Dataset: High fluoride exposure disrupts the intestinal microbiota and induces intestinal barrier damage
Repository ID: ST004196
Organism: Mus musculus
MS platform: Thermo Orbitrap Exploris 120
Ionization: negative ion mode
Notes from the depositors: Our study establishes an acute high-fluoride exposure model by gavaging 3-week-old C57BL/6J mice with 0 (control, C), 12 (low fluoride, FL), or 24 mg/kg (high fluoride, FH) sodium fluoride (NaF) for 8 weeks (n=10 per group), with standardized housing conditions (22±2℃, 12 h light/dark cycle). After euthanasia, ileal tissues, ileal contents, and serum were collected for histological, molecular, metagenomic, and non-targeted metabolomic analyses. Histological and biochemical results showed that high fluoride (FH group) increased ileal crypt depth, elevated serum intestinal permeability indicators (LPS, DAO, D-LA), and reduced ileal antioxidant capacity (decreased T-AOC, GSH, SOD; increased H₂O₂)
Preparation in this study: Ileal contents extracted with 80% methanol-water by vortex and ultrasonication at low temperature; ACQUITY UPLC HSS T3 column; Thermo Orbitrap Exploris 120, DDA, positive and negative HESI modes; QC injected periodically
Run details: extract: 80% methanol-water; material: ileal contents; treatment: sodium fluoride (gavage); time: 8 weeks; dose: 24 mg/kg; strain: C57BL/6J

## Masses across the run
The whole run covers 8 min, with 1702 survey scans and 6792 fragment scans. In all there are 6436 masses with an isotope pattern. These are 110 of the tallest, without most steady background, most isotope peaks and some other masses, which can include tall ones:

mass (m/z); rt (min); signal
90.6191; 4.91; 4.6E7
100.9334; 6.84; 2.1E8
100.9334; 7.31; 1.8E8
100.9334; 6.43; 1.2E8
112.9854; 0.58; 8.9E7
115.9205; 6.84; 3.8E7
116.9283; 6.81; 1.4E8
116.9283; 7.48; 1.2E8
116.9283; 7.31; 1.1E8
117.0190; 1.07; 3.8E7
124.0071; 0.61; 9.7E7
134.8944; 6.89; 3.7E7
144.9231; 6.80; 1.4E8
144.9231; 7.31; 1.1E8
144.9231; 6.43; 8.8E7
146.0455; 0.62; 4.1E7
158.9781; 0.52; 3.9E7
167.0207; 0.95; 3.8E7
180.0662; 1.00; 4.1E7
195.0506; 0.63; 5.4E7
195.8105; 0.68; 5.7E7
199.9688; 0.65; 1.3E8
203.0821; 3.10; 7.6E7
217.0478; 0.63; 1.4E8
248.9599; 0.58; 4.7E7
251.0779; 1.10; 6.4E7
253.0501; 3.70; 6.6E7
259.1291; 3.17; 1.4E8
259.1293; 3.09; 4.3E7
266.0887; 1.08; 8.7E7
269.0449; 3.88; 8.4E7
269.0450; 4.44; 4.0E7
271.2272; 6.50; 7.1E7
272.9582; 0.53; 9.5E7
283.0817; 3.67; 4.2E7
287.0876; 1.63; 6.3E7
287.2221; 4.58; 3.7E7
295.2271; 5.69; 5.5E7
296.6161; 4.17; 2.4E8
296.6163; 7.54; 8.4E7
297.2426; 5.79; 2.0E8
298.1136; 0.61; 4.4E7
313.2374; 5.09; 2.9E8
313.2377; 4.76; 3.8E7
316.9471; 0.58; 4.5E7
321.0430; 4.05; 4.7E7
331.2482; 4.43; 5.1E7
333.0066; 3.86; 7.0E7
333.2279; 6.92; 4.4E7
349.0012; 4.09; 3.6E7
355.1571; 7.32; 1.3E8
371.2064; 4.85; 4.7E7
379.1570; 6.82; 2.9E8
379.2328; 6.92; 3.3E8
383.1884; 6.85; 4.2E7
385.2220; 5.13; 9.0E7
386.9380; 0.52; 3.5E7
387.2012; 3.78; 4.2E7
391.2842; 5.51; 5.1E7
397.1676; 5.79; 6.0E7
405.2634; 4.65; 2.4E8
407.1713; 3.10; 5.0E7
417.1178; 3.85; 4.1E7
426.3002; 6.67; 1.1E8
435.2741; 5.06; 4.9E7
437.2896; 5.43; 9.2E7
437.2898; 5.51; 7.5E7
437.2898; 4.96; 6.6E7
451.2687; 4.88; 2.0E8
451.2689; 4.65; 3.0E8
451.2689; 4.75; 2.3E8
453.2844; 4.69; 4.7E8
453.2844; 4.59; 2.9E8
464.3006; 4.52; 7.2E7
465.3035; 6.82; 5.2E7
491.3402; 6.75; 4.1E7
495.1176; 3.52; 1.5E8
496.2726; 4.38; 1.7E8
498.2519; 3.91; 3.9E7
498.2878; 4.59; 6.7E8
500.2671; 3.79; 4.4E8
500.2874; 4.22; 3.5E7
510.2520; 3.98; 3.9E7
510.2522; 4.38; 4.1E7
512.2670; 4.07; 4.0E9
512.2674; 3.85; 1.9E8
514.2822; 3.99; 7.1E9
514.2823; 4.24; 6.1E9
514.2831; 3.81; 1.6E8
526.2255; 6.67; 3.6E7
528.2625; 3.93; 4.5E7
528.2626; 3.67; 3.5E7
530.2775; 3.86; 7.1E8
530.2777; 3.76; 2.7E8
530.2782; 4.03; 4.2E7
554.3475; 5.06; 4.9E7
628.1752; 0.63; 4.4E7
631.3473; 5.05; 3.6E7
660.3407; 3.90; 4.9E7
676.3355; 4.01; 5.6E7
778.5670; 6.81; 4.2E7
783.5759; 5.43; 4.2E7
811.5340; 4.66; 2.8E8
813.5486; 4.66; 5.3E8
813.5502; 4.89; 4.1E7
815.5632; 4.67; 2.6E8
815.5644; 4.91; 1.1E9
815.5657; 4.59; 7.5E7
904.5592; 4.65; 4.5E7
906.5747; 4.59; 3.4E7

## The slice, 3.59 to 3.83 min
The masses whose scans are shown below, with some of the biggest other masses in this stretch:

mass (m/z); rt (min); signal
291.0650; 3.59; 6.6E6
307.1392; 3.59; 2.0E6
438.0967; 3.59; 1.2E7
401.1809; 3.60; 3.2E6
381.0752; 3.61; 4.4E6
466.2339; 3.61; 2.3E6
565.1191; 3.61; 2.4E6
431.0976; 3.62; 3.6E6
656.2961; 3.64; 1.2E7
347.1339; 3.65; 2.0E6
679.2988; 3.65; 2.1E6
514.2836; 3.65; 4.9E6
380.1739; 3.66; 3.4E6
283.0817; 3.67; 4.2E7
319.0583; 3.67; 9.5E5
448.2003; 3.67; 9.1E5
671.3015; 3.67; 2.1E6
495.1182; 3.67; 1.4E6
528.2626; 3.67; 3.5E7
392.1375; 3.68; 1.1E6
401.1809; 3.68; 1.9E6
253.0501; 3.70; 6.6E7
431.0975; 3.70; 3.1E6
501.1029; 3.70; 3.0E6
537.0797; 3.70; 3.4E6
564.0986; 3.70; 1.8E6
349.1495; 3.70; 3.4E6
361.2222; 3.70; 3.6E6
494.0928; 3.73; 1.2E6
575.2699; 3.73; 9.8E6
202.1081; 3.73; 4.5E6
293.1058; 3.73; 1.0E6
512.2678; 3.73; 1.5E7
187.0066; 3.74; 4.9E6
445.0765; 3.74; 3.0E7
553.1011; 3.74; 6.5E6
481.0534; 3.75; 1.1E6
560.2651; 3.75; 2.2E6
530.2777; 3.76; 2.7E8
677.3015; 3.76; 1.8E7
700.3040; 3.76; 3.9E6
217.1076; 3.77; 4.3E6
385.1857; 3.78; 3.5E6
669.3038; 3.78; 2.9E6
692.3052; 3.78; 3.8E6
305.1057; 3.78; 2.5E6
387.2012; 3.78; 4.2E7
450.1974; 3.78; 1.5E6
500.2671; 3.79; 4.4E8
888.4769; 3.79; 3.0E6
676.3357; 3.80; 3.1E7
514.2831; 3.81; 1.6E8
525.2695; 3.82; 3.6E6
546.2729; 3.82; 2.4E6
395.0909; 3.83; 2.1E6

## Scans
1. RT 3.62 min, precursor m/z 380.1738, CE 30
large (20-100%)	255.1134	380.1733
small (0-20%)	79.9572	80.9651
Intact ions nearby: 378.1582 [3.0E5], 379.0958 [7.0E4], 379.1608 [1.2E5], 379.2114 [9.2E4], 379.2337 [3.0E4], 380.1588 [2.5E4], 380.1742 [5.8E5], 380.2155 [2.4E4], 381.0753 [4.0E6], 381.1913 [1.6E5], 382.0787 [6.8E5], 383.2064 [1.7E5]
Ranked ion formulas (unconfirmed): C16H30NO7S- 0.42; C18H27N3O4P- 0.19. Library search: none.

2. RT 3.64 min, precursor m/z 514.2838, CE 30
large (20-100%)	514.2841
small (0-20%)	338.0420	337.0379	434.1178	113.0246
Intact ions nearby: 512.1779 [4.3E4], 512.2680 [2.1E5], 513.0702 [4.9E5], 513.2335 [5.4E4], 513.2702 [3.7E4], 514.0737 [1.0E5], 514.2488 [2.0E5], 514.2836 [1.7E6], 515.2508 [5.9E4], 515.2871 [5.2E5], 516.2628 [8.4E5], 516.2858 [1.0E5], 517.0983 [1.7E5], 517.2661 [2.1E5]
Ion formula probably C26H44NO7S-. A better scan would help confirm this.

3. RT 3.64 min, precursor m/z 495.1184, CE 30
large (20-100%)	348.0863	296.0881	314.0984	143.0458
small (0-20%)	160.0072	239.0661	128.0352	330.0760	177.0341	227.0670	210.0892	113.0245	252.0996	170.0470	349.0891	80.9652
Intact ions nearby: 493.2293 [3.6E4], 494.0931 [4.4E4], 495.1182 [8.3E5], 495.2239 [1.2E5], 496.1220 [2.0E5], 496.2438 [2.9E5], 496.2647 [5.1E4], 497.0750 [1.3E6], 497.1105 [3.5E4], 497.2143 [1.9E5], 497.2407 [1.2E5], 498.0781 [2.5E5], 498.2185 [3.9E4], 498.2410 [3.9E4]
Formula: undetermined. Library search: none.

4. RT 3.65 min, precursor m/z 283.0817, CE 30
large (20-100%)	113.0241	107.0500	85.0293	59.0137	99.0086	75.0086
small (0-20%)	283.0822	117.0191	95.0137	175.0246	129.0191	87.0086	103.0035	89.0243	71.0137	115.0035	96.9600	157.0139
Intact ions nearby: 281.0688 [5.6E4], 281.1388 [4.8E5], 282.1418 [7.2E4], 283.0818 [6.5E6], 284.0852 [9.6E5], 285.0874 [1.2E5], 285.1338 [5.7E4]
Neutral formula C13H16O7 ([M-H]-); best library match P-cresol glucuronide, SMILES Cc1ccc(OC2OC(C(=O)O)C(O)C(O)C2O)cc1. Stereochemistry is not determined.

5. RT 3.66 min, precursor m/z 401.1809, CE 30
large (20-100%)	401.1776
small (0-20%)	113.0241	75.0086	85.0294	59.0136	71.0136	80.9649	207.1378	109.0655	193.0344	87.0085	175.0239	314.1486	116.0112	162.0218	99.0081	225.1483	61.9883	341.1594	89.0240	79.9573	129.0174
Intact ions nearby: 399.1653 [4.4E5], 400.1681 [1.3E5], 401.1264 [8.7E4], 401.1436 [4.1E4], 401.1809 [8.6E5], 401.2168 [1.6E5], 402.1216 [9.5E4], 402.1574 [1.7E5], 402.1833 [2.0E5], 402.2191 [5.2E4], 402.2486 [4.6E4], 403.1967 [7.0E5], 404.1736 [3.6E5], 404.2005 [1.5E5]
Formula: undetermined. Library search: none.

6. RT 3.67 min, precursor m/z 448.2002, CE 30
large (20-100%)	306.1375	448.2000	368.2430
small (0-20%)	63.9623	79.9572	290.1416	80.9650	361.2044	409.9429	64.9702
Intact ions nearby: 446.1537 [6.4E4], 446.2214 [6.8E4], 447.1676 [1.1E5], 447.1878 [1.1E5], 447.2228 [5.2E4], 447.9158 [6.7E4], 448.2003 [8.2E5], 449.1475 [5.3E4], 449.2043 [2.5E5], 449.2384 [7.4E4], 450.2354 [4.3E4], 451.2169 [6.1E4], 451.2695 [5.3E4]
Neutral losses: SO3 to 368.2430. Ranked ion formulas (unconfirmed): C20H34NO8S- 0.47. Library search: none.

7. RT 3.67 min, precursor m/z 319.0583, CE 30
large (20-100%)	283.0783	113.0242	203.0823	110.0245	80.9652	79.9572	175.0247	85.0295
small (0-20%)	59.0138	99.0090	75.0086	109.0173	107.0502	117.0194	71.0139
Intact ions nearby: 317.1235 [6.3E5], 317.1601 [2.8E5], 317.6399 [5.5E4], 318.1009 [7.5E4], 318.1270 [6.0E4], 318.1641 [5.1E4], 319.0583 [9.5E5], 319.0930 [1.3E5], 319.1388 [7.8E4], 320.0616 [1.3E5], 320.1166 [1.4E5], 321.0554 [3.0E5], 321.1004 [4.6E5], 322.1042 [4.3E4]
Elutes with scan 4, and together they fit one molecule, C13H16O7, as [M-H]- there and [M+Cl]- here. That would make the ion C13H16ClO7-.

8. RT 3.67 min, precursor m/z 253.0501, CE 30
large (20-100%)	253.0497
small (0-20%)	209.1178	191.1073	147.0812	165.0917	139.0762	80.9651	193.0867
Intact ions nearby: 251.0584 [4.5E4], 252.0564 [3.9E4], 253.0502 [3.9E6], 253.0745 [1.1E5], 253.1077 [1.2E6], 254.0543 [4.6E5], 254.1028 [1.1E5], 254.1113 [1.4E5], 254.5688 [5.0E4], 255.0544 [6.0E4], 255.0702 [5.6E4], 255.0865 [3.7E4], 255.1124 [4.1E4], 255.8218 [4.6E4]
Likely inorganic or metal-containing ion. A better scan would help confirm this. Estimated probability 0.78.

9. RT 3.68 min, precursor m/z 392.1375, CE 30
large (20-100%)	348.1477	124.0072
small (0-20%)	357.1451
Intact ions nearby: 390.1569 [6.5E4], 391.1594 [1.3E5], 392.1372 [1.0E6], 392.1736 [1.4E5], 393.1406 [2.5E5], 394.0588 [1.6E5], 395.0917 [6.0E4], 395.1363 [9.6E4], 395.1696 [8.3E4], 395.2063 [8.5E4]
Neutral losses: CO2 to 348.1477. Ion formula probably C16H26NO8S-. Estimated probability 0.64.

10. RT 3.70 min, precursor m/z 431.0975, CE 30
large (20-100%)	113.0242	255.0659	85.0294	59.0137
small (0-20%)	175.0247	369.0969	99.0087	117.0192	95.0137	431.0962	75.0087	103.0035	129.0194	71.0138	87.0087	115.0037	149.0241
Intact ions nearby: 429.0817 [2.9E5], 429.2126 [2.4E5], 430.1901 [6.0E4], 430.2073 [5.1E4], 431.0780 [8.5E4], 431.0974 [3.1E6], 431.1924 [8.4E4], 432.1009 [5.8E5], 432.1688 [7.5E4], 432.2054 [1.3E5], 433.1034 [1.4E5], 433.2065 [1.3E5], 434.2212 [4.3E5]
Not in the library, but it fragments like Phenyl glucuronide (O=C(O)C1OC(Oc2ccccc2)C(O)C(O)C1O) offset by +162.0317 = +C9H6O3. (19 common, 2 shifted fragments) Formula C21H20O10, [M-H]-.

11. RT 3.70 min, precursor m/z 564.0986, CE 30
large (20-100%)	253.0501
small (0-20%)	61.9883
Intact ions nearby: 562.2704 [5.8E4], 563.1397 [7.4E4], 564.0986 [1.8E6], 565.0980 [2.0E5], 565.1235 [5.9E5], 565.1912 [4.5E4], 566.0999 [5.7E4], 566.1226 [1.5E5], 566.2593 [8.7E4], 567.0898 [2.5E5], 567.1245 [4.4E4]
Ranked ion formulas (unconfirmed): C16H28N3O15P2- 0.78. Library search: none.

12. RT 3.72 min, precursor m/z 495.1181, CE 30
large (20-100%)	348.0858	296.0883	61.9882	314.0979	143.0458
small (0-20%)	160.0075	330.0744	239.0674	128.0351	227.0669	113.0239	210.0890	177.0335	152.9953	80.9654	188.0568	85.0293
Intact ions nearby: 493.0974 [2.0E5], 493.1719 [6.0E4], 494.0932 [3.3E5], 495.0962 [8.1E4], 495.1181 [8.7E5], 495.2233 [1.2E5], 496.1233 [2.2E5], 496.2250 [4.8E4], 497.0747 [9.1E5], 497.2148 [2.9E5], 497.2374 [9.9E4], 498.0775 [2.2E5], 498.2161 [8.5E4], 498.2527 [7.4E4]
Ranked ion formulas (unconfirmed): C20H23N4O9S- 0.31. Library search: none.

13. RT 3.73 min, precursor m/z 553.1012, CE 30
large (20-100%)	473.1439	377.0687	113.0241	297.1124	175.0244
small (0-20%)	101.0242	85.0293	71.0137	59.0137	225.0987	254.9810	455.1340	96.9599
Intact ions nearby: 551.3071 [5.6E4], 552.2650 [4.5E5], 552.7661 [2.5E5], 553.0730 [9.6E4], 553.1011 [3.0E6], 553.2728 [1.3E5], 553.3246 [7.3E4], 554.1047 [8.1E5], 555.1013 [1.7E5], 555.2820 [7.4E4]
Neutral losses: SO3 to 473.1439, C6H8O6 to 377.0687. Ion formula probably C24H25O13S-. Estimated probability 0.81.

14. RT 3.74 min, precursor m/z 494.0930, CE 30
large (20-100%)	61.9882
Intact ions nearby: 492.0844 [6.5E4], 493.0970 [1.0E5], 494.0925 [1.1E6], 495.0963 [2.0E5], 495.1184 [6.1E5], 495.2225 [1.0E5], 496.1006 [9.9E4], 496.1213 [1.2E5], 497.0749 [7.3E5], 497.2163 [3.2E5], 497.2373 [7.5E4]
Ranked ion formulas (unconfirmed): C22H24NO8S2- 0.17. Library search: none.

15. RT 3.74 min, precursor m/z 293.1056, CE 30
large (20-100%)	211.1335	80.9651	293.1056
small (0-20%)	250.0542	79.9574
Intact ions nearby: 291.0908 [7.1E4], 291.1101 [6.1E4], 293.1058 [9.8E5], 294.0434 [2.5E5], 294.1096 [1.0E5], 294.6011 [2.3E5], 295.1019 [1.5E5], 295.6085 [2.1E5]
Ion formula probably C12H21O6S-. Estimated probability 0.84.

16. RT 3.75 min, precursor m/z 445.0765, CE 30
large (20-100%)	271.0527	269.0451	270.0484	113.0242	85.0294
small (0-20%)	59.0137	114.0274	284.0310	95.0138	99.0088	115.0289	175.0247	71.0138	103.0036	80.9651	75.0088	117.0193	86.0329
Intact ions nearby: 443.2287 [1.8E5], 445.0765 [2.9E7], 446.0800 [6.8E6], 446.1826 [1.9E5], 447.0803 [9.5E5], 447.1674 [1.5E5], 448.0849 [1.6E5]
Neutral losses: C6H8O6 to 269.0451. Ion formula C21H17O11-; adduct and structure open. Much of the strong signal is not assigned to this ion.

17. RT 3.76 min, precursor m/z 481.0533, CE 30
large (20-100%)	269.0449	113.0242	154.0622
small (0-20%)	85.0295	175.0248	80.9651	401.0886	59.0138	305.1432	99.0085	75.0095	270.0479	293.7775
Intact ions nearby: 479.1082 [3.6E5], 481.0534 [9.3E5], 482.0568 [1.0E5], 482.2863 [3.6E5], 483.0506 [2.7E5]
Likely formula C21H18O11 ([M+Cl]-, ion C21H18ClO11-). Estimated probability 0.81.
Ranked candidates for C21H18O11 [M+Cl]-: baicalin, O=C(O)C1OC(Oc2cc3oc(-c4ccccc4)cc(=O)c3c(O)c2O)C(O)C(O)C1O 29%; Norwogonin 7-glucuronide, O=C(O)C1OC(Oc2cc(O)c3c(=O)cc(-c4ccccc4)oc3c2O)C(O)C(O)C1O 6%; apigenin-7-O-glucuronide, O=C(O)C1OC(Oc2cc(O)c3c(=O)cc(-c4ccc(O)cc4)oc3c2)C(O)C(O)C1O 5%; none of these 60%

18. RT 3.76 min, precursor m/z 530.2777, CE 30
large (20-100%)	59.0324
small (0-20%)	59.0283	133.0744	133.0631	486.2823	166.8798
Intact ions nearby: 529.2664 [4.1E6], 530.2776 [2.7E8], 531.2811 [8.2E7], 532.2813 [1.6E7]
Ion formula probably C26H44NO8S-. A better scan would help confirm this. Much of the strong signal is not assigned to this ion.

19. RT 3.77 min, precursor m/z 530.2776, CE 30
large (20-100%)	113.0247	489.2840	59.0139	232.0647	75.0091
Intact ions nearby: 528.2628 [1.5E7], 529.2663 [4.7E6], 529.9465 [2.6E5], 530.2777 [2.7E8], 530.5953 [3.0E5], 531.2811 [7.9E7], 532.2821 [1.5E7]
Likely formula C26H45NO8S ([M-H]-, ion C26H44NO8S-). A better scan would help confirm this. Estimated probability 0.71.

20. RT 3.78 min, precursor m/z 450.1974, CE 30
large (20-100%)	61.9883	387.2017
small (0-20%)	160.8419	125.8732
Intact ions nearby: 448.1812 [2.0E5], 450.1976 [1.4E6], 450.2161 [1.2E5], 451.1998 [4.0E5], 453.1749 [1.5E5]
Formula only (level 4): ion C19H32NO11-; adduct uncertain.

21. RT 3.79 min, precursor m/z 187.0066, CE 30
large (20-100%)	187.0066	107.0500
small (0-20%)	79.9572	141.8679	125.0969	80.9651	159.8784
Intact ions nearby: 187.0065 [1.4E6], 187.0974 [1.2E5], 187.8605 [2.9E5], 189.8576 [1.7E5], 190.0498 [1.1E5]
Neutral losses: SO3 to 107.0500. Likely p-Cresol sulfate, Cc1ccc(OS(=O)(=O)O)cc1 (C7H8O4S, [M-H]-). Estimated probability 0.72.
Ranked candidates for C7H8O4S [M-H]-: p-Cresol sulfate, Cc1ccc(OS(=O)(=O)O)cc1 72%; o-cresol sulfate, Cc1ccccc1OS(=O)(=O)O 5%; none of these 23%

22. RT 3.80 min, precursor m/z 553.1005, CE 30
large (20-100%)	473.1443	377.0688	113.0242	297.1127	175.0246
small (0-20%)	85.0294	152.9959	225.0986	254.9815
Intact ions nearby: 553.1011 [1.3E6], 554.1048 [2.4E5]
Neutral losses: SO3 to 473.1443, C6H8O6 to 377.0688. Ion formula probably C24H25O13S-. Estimated probability 0.81.

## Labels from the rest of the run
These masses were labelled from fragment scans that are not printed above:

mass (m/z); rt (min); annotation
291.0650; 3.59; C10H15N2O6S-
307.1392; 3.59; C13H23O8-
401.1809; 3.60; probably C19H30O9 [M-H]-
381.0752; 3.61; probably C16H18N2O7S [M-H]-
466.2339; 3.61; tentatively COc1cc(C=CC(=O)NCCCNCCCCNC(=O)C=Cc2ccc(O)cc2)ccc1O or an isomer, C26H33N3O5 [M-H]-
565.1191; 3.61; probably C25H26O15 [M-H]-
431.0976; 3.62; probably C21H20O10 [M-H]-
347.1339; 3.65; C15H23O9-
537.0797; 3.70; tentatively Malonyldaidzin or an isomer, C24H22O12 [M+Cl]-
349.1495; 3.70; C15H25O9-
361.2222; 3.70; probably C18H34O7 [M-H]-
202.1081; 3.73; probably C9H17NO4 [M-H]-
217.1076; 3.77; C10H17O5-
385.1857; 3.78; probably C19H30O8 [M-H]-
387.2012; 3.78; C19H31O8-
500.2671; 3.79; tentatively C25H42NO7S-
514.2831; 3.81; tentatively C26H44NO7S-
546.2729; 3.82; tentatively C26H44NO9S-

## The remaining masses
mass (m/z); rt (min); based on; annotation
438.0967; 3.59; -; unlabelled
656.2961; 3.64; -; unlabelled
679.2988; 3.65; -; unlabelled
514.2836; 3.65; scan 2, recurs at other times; tentatively C26H44NO7S- (perhaps background, or a peak's tail)
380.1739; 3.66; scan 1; unlabelled
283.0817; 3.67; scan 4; putatively P-cresol glucuronide or an isomer, C13H16O7 [M-H]-
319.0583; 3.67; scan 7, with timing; probably [M+Cl]- of the molecule that gives 283.0817 (putatively P-cresol glucuronide or an isomer)
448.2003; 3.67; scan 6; unlabelled
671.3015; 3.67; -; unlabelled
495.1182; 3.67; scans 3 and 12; unlabelled
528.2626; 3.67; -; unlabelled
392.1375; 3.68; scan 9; tentatively C16H26NO8S-
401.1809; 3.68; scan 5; unlabelled
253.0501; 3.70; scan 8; probably an inorganic or metal-containing ion
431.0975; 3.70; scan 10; probably C21H20O10 [M-H]-
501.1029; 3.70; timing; probably [M-H]- of the molecule that gives 537.0797 (tentatively Malonyldaidzin or an isomer)
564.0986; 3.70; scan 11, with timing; probably [M+NO3]- of the molecule that gives 537.0797 (tentatively Malonyldaidzin or an isomer)
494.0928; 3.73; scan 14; unlabelled
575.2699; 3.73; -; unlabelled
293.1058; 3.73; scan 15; tentatively C12H21O6S-
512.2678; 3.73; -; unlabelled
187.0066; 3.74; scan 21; likely p-Cresol sulfate, C7H8O4S [M-H]-
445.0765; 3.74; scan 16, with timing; probably [M-H]- of the molecule that gives 481.0534 (C21H18O11)
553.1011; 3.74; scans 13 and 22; tentatively C24H25O13S-
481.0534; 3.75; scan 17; probably C21H18O11 [M+Cl]-
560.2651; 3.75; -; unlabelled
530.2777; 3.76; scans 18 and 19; probably C26H45NO8S [M-H]-
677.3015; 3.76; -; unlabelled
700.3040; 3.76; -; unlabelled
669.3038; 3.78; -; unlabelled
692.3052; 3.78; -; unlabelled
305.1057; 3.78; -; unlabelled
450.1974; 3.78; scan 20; C19H32NO11-
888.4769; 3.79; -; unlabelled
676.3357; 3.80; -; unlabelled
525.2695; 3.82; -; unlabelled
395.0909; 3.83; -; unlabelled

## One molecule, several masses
- At 3.67 min, 2 masses probably come from one molecule, putatively P-cresol glucuronide or an isomer (C13H16O7): 283.0817 [M-H]- and 319.0583 [M+Cl]-.
- At 3.70 min, 3 masses probably come from one molecule, tentatively Malonyldaidzin or an isomer (C24H22O12): 537.0797 [M+Cl]-, 501.1029 [M-H]- and 564.0986 [M+NO3]-.
- At 3.75 min, 2 masses probably come from one molecule, C21H18O11: 481.0534 [M+Cl]- and 445.0765 [M-H]-.